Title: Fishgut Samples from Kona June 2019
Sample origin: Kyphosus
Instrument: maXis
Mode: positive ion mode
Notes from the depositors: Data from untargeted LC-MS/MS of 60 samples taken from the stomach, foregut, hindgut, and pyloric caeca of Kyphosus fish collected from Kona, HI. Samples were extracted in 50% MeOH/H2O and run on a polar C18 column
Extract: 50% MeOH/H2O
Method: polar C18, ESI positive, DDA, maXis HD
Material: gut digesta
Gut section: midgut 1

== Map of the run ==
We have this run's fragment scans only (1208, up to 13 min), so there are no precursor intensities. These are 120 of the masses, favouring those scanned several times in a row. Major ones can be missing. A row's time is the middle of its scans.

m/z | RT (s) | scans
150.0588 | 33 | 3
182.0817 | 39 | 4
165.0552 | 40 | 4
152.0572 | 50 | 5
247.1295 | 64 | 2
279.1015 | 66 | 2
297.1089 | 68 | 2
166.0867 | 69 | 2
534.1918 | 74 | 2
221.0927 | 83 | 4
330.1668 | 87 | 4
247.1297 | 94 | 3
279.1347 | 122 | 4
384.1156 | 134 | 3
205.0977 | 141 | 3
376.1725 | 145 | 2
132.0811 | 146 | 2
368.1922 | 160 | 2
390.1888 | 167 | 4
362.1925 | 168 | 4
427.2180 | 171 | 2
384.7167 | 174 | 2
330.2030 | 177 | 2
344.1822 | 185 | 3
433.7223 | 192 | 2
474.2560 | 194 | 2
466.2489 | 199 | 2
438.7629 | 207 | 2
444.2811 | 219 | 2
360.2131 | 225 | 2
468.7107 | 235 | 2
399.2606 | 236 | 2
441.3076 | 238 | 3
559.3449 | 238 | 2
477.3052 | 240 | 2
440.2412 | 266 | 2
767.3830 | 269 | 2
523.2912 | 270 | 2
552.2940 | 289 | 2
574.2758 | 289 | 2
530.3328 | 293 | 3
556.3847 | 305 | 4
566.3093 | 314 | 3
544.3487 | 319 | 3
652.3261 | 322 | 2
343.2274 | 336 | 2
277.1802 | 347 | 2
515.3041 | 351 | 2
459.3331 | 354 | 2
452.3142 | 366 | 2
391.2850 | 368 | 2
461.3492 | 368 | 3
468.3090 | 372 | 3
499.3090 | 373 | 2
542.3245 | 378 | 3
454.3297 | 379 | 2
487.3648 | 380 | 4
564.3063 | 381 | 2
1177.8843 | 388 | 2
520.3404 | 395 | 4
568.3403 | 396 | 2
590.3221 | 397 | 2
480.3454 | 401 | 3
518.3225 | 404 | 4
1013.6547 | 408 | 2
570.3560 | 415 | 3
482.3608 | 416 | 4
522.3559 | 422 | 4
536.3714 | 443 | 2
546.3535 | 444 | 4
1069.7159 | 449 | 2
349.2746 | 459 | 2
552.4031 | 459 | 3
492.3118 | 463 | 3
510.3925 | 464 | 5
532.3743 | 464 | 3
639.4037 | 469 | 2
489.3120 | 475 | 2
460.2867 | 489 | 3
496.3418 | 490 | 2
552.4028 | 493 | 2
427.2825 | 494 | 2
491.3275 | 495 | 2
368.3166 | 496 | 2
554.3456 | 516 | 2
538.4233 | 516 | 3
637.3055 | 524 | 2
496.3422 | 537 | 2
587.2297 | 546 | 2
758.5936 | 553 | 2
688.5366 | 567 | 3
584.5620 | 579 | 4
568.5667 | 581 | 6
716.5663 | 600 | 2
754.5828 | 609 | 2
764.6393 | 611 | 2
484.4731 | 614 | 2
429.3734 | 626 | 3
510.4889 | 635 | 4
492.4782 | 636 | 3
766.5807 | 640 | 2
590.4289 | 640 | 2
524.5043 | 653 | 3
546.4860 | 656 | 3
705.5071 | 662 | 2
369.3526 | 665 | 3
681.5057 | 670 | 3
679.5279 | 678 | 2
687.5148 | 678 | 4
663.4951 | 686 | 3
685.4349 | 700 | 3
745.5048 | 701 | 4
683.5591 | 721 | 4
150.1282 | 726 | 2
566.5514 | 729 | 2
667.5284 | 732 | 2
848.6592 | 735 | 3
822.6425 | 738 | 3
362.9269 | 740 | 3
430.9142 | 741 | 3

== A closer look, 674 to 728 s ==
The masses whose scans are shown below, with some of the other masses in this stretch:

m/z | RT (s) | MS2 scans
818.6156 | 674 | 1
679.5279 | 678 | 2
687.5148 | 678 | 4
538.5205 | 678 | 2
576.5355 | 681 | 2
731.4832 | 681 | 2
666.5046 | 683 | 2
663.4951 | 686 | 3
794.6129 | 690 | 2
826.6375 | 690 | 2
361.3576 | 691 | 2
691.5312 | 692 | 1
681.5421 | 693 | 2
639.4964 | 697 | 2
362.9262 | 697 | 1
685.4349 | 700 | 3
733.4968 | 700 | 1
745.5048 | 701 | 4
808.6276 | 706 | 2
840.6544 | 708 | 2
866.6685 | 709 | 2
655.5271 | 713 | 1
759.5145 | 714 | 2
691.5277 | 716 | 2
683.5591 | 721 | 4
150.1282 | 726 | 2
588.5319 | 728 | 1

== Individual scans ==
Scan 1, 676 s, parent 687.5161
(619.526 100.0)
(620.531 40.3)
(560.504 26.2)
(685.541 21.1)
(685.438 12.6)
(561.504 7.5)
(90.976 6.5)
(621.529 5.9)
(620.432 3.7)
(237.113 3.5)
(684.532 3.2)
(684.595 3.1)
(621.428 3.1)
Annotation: Reads as inorganic or metal-containing ion.

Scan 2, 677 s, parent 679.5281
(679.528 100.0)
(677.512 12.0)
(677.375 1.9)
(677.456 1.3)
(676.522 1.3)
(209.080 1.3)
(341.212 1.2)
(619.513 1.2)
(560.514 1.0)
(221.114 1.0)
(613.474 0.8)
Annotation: Tentative composition C42H72NaO5+.

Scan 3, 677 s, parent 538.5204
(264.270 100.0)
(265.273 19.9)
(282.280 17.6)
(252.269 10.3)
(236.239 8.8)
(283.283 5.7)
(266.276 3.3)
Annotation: Fragments are those of a ceramide. Mass fits Cer 18:1;O2/16:0, C34H67NO3, as [M+H]+.
Peak formulas, by exact mass: 236.239: C16H30N+; 252.269: C17H34N+; 264.270: C18H34N+; 282.280: C18H36NO+

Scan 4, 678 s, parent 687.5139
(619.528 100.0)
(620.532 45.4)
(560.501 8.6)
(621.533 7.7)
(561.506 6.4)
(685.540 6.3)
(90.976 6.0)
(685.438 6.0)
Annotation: Reads as inorganic or metal-containing ion.

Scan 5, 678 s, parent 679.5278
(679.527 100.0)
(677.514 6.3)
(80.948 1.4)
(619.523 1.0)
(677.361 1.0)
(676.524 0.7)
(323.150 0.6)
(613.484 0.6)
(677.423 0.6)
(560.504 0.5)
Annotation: Reads as inorganic or metal-containing ion.

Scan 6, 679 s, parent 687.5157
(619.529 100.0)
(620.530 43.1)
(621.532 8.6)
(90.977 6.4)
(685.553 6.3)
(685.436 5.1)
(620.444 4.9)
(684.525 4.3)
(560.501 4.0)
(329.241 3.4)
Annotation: Reads as inorganic or metal-containing ion. This scan alone may not settle the call.

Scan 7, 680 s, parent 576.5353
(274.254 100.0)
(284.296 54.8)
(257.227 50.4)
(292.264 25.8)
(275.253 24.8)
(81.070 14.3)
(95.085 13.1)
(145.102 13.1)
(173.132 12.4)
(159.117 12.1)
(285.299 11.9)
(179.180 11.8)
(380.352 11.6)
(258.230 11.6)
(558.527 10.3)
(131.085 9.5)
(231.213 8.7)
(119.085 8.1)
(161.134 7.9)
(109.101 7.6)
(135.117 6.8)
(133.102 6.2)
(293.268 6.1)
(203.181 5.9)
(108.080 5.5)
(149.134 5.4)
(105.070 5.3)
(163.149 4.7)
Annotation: Ion C37H70NO3+, likely [M+H]+ of C37H69NO3; structure open. Class: Sphingolipids.
Peak formulas, by exact mass: 81.070: C6H9+; 95.085: C7H11+; 105.070: C8H9+; 109.101: C8H13+; 119.085: C9H11+; 131.085: C10H11+; 133.102: C10H13+; 135.117: C10H15+; 145.102: C11H13+; 159.117: C12H15+; 161.134: C12H17+; 163.149: C12H19+; 173.132: C13H17+; 179.180: C13H23+; 257.227: C19H29+; 274.254: C19H32N+; 284.296: C18H38NO+; 292.264: C19H34NO+; 380.352: C24H46NO2+; 558.527: C37H68NO2+ loss of H2O

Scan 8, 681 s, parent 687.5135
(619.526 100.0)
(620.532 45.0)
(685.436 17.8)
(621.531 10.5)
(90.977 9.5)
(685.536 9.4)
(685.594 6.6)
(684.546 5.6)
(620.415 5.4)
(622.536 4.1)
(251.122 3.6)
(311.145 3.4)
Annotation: Reads as inorganic or metal-containing ion.

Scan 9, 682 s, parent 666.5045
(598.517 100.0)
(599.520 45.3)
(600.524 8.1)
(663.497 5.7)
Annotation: Reads as inorganic or metal-containing ion. This scan alone may not settle the call.

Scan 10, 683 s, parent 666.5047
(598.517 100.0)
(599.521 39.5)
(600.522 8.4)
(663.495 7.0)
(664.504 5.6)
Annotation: Reads as inorganic or metal-containing ion. This scan alone may not settle the call.

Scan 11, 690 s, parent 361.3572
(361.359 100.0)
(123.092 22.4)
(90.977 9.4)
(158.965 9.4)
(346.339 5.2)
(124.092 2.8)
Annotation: Tentative composition C24H45N2+. This scan alone may not settle the call.

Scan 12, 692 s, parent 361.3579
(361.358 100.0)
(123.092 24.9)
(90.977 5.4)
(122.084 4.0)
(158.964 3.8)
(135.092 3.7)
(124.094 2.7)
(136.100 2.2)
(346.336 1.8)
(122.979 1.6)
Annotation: Ion C24H45N2+, likely [M]+ of C24H45N2; structure open.
Candidates for C24H45N2 [M]+, with the chance of each: CCCCCCCCCCCCCCCCC[n+]1ccc(N(C)C)cc1 (in silico), p=0.20; none of these, p=0.80
Peak formulas, by exact mass: 122.084: C7H10N2+•; 123.092: C7H11N2+; 135.092: C8H11N2+; 361.358: C24H45N2+ precursor

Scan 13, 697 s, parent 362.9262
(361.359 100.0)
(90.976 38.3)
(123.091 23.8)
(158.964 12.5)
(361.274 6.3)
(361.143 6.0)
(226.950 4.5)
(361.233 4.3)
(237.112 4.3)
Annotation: Reads as salt cluster ion. This scan alone may not settle the call.

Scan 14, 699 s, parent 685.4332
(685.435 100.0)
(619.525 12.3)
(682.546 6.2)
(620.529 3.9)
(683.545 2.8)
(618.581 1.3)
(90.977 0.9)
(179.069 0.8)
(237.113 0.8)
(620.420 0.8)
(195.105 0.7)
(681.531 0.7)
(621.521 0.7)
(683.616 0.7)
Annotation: Tentative composition C42H63NaO4P+. Another ion of the same compound would help confirm this.

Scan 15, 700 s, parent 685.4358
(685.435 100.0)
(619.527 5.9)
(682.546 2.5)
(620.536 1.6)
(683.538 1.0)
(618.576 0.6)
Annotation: Composition C42H63NaO4P+; not identified further. Another ion of the same compound would help confirm this.

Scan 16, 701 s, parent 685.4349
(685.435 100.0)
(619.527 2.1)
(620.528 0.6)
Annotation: Composition C42H63NaO4P+; not identified further. Another ion of the same compound would help confirm this.

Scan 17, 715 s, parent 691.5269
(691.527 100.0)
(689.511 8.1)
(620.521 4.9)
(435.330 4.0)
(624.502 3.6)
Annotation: Reads as inorganic or metal-containing ion.

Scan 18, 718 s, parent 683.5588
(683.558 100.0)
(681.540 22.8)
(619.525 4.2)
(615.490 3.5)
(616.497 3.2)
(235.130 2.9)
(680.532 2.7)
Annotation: Reads as inorganic or metal-containing ion.

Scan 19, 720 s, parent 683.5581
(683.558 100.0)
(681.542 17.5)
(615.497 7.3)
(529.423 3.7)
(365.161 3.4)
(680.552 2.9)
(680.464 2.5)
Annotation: Precursor loses C5H8 to 615.497. Candidate ion formulas, none certain: C39H75N2O7+ 0.56. Assuming C39H75N2O7+: fragments: 615.497 C34H67N2O7+, 529.423 C29H57N2O6+. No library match.

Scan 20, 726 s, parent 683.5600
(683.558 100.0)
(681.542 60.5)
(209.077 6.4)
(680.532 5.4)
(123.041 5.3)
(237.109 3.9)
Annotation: Candidate ion formulas, none certain: C39H75N2O7+ 0.10. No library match.

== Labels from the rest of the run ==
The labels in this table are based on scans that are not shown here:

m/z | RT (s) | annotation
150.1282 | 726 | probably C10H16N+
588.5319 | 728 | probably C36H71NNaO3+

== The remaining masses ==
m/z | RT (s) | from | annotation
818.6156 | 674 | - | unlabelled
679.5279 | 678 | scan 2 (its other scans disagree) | tentatively C42H72NaO5+
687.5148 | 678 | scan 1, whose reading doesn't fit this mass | unlabelled
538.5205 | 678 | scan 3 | Cer 18:1;O2/16:0, C34H67NO3 [M+H]+
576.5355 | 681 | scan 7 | probably C37H69NO3 [M+H]+
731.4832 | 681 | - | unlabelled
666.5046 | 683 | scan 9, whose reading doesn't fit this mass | unlabelled
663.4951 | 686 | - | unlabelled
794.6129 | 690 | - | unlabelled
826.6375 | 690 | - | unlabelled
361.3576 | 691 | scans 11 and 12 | probably C24H45N2 [M]+
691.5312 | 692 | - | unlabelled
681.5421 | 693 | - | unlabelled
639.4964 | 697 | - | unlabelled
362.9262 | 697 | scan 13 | probably a salt cluster ion
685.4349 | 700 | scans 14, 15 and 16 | tentatively C42H63NaO4P+
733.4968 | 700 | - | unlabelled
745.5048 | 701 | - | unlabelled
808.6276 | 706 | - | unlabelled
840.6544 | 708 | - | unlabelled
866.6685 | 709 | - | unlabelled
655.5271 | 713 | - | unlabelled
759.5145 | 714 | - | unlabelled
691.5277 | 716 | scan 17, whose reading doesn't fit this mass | unlabelled
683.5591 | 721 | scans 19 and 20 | unlabelled